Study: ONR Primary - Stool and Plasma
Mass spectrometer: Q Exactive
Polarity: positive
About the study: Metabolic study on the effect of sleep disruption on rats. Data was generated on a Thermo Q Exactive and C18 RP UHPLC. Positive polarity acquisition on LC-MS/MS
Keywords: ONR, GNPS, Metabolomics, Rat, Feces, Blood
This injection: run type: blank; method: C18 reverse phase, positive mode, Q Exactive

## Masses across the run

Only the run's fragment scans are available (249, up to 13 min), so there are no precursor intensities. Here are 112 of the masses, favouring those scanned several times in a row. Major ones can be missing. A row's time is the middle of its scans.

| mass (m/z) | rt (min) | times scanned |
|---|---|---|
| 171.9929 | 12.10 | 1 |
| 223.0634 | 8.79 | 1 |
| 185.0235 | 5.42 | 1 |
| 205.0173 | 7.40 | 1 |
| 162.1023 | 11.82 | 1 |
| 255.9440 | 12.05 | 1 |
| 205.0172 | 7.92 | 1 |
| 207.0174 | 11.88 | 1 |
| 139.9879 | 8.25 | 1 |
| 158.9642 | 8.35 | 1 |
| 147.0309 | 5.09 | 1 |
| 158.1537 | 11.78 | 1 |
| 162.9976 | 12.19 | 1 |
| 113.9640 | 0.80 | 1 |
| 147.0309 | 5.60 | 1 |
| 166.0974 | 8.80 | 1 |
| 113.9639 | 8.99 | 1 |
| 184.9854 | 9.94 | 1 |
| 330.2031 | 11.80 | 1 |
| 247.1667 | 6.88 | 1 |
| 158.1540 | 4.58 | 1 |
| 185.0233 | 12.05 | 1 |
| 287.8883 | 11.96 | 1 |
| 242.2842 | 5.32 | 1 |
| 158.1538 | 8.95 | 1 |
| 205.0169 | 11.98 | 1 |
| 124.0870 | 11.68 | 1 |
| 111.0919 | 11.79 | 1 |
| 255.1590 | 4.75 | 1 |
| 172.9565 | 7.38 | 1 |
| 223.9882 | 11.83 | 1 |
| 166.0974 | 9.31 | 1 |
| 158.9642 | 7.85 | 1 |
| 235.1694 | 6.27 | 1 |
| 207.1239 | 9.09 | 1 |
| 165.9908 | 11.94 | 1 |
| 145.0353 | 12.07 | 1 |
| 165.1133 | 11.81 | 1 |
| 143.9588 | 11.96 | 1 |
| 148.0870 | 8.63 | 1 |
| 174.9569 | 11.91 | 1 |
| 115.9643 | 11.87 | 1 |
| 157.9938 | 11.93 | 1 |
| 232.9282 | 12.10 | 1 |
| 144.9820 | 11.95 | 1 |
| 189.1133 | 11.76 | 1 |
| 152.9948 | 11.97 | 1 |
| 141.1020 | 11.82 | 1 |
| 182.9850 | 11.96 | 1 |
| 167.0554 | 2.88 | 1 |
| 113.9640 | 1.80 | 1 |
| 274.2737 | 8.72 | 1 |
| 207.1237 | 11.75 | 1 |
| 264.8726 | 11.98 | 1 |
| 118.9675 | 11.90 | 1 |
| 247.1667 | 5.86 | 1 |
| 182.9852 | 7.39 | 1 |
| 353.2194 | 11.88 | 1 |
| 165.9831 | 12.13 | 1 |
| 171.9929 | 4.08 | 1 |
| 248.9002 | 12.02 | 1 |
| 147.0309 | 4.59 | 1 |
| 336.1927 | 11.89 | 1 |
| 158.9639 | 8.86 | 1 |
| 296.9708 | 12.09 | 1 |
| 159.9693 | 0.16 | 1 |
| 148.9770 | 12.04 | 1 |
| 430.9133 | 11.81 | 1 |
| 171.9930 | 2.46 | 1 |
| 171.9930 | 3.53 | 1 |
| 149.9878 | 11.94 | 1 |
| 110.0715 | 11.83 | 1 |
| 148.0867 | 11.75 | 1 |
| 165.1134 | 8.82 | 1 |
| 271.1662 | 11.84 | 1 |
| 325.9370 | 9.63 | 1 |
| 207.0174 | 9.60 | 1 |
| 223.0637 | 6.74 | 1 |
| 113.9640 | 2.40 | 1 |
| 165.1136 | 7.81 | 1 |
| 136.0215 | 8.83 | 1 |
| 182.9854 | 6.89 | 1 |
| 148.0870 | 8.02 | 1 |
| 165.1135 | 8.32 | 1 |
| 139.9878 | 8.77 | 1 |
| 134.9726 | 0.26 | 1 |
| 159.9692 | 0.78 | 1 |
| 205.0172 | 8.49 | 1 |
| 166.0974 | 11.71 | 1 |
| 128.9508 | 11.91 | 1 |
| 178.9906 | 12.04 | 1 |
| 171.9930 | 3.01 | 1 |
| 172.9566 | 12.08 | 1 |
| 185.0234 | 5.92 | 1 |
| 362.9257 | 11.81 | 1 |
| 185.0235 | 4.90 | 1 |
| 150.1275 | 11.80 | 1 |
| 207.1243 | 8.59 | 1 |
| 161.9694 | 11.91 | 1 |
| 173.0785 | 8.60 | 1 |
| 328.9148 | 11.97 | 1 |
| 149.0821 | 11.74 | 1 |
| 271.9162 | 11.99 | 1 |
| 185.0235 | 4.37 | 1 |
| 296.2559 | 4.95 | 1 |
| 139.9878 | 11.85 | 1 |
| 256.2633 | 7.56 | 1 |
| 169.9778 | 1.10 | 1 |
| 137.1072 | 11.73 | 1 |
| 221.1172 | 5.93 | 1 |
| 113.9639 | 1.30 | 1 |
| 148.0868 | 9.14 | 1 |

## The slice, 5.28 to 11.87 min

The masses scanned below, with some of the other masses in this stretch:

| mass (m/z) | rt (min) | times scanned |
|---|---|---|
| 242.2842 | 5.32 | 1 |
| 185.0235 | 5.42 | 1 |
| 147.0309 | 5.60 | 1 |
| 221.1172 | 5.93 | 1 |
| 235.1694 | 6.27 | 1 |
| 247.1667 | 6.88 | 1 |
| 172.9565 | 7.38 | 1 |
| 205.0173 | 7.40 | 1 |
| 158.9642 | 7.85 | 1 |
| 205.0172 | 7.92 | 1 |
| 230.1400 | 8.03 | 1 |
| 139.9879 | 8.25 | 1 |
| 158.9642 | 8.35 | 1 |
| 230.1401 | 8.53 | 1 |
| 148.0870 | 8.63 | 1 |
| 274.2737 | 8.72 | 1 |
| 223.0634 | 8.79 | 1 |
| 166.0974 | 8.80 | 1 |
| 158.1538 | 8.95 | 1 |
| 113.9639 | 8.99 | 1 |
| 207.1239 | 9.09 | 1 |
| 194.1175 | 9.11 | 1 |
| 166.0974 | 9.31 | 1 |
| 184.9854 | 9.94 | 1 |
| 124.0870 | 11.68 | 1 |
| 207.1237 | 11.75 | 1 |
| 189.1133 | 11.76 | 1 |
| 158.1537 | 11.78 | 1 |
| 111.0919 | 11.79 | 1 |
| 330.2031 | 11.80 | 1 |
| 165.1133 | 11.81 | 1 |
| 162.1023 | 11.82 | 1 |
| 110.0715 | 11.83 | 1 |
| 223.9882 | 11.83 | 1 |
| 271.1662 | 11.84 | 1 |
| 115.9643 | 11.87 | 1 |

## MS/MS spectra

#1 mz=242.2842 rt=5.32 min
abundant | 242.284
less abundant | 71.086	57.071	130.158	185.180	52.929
Ion formula C16H36N+; adduct and structure open. (p = 1.00). Likely class: Organonitrogen compounds.
Fragment ions:
- m/z 57.071 C4H9+
- m/z 71.086 C5H11+
- m/z 130.158 C8H20N+
- m/z 242.284 C16H36N+ (precursor)

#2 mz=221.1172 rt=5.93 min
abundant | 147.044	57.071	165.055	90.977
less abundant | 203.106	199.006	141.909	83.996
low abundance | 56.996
Likely formula C13H16O3 ([M+H]+, ion C13H17O3+). (p = 0.98). Likely class: Cinnamic acids and derivatives.
Structure candidates for C13H16O3 [M+H]+, most likely first:
- 3-(3-tert-butyl-4-hydroxyphenyl)prop-2-enoic acid, CC(C)(C)c1cc(C=CC(=O)O)ccc1O 47%
- 3-(4-butoxyphenyl)prop-2-enoic acid, CCCCOc1ccc(C=CC(=O)O)cc1 6%
- 3-(5-tert-butyl-2-hydroxyphenyl)prop-2-enoic acid, CC(C)(C)c1ccc(O)c(C=CC(=O)O)c1 5%
- 3-[4-(2-methylpropoxy)phenyl]prop-2-enoic acid, CC(C)COc1ccc(C=CC(=O)O)cc1 4%
- not listed 38%
Fragment ions:
- m/z 57.071 C4H9+
- m/z 147.044 C9H7O2+
- m/z 165.055 C9H9O3+
- m/z 203.106 C13H15O2+

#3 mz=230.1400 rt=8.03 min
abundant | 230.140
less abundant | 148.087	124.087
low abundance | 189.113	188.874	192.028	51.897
Ion formula C12H16N5+; adduct and structure open. (p = 1.00).
Fragment ions:
- m/z 124.087 C6H10N3+
- m/z 148.087 C8H10N3+
- m/z 189.113 C10H13N4+
- m/z 230.140 C12H16N5+ (precursor)

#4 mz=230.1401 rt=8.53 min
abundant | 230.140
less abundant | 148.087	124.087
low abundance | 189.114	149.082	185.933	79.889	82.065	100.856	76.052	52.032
Ion formula C12H16N5+; adduct and structure open. (p = 0.99). Likely class: Diazines.
Fragment ions:
- m/z 82.065 C5H8N+
- m/z 124.087 C6H10N3+
- m/z 148.087 C8H10N3+
- m/z 149.082 C7H9N4+
- m/z 189.114 C10H13N4+
- m/z 230.140 C12H16N5+ (precursor)

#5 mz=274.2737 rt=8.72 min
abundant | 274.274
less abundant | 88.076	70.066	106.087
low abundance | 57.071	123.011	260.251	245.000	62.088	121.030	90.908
Ion formula C16H36NO2+; adduct and structure open. (p = 1.00).
Fragment ions:
- m/z 57.071 C4H9+
- m/z 70.066 C4H8N+
- m/z 88.076 C4H10NO+
- m/z 106.087 C4H12NO2+
- m/z 274.274 C16H36NO2+ (precursor)

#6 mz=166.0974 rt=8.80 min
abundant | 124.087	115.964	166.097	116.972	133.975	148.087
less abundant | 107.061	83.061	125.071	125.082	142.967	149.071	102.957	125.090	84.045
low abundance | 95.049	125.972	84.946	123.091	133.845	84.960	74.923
Likely formula C8H11N3O ([M+H]+, ion C8H12N3O+). (p = 0.93).
Fragment ions:
- m/z 83.061 C4H7N2+
- m/z 84.045 C4H6NO+
- m/z 95.049 C6H7O+
- m/z 107.061 C6H7N2+
- m/z 123.091 C7H11N2+
- m/z 124.087 C6H10N3+
- m/z 125.071 C6H9N2O+
- m/z 148.087 C8H10N3+
- m/z 149.071 C8H9N2O+
- m/z 166.097 C8H12N3O+ (precursor)

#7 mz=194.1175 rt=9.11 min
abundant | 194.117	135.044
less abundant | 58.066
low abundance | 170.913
Likely formula C11H15NO2 ([M+H]+, ion C11H16NO2+). (p = 0.92).
Structure candidates for C11H15NO2 [M+H]+, most likely first:
- 1,3-Benzodioxolylbutanamine, CCC(N)Cc1ccc2c(c1)OCO2 12%
- CNC(C)Cc1cccc(C(=O)O)c1 (in silico) 7%
- 3-[[ethyl(methyl)amino]methyl]benzoic acid, CCN(C)Cc1cccc(C(=O)O)c1 6%
- not listed 75%
Fragment ions:
- m/z 58.066 C3H8N+
- m/z 135.044 C8H7O2+
- m/z 194.117 C11H16NO2+ (precursor)

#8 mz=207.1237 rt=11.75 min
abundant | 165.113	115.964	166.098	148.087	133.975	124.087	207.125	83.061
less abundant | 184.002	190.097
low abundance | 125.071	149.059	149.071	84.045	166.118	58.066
Ion formula C10H15N4O+; adduct and structure open. (p = 0.95).
Fragment ions:
- m/z 83.061 C4H7N2+
- m/z 84.045 C4H6NO+
- m/z 124.087 C6H10N3+
- m/z 125.071 C6H9N2O+
- m/z 148.087 C8H10N3+
- m/z 149.071 C8H9N2O+
- m/z 165.113 C8H13N4+
- m/z 166.098 C8H12N3O+
- m/z 190.097 C10H12N3O+
- m/z 207.125 C10H15N4O+ (precursor)

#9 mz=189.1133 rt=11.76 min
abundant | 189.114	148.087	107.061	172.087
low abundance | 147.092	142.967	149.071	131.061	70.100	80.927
Ion formula C10H13N4+; adduct and structure open. (p = 0.99).
Fragment ions:
- m/z 107.061 C6H7N2+
- m/z 131.061 C8H7N2+
- m/z 147.092 C9H11N2+
- m/z 148.087 C8H10N3+
- m/z 172.087 C10H10N3+
- m/z 189.114 C10H13N4+ (precursor)

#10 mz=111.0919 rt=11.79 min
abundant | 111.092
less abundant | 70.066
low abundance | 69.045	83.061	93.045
Ion formula C6H11N2+; adduct and structure open. (p = 1.00).
Fragment ions:
- m/z 69.045 C3H5N2+
- m/z 70.066 C4H8N+
- m/z 83.061 C4H7N2+
- m/z 111.092 C6H11N2+ (precursor)

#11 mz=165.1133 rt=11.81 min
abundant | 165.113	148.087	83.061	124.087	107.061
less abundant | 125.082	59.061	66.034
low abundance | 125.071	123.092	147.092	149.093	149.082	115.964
Ion formula C8H13N4+; adduct and structure open. (p = 1.00).
Fragment ions:
- m/z 59.061 C2H7N2+
- m/z 66.034 C4H4N+
- m/z 83.061 C4H7N2+
- m/z 107.061 C6H7N2+
- m/z 123.092 C7H11N2+
- m/z 124.087 C6H10N3+
- m/z 125.082 C5H9N4+
- m/z 148.087 C8H10N3+
- m/z 165.113 C8H13N4+ (precursor)

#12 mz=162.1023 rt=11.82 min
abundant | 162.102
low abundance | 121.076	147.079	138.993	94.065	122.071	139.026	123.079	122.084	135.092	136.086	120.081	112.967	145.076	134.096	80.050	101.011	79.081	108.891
Ion formula C9H12N3+; adduct and structure open. (p = 0.96).
Fragment ions:
- m/z 80.050 C5H6N+
- m/z 94.065 C6H8N+
- m/z 120.081 C8H10N+
- m/z 121.076 C7H9N2+
- m/z 122.071 C6H8N3+
- m/z 122.084 C7H10N2+•
- m/z 123.079 C6H9N3+•
- m/z 135.092 C8H11N2+
- m/z 145.076 C9H9N2+
- m/z 147.079 C8H9N3+•
- m/z 162.102 C9H12N3+ (precursor)

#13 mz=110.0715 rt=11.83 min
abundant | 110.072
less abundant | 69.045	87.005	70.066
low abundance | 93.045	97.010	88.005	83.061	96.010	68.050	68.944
Ion formula C5H8N3+; adduct and structure open. (p = 1.00).
Fragment ions:
- m/z 68.050 C4H6N+
- m/z 69.045 C3H5N2+
- m/z 70.066 C4H8N+
- m/z 83.061 C4H7N2+
- m/z 93.045 C5H5N2+
- m/z 110.072 C5H8N3+ (precursor)

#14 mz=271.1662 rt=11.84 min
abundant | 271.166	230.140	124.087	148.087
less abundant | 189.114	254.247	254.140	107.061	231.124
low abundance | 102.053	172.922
Ion formula C14H19N6+; adduct and structure open. This ion alone may not settle the call. (p = 0.97).
Fragment ions:
- m/z 107.061 C6H7N2+
- m/z 124.087 C6H10N3+
- m/z 148.087 C8H10N3+
- m/z 189.114 C10H13N4+
- m/z 230.140 C12H16N5+
- m/z 254.140 C14H16N5+
- m/z 271.166 C14H19N6+ (precursor)

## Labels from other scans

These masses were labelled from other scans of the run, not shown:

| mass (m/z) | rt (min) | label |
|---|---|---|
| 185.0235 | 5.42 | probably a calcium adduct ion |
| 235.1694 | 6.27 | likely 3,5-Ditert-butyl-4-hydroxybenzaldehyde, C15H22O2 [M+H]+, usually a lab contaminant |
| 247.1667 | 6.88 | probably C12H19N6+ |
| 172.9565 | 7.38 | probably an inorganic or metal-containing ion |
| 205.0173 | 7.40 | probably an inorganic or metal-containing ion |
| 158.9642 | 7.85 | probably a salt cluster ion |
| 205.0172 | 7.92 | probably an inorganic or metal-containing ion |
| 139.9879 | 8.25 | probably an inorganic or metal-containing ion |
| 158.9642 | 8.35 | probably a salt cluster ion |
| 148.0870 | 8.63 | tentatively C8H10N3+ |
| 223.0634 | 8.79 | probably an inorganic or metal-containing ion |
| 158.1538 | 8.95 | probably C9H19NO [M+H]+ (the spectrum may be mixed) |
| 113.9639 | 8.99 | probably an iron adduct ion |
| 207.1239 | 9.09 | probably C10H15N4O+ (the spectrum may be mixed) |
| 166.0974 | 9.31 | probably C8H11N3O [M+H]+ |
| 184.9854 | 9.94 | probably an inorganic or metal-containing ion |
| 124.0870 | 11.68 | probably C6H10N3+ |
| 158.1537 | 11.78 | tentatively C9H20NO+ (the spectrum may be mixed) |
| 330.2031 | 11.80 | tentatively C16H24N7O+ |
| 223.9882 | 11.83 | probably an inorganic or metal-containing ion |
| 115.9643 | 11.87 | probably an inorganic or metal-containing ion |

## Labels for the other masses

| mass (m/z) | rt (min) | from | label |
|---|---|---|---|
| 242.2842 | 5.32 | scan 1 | C16H36N+ |
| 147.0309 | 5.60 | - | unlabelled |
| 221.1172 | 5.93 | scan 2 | probably C13H16O3 [M+H]+ |
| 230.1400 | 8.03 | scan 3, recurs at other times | C12H16N5+ (perhaps background, or a peak's tail) |
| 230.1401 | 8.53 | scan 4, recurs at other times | C12H16N5+ (perhaps background, or a peak's tail) |
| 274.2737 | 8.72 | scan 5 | C16H36NO2+ |
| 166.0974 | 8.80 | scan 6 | probably C8H11N3O [M+H]+ |
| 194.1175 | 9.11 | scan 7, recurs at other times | probably C11H15NO2 [M+H]+ (perhaps background, or a peak's tail) |
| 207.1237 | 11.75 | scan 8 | C10H15N4O+ |
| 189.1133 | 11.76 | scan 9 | C10H13N4+ |
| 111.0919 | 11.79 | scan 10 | C6H11N2+ |
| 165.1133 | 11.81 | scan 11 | C8H13N4+ |
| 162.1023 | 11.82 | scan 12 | C9H12N3+ |
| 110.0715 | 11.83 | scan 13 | C5H8N3+ |
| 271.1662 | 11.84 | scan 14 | probably C14H19N6+ |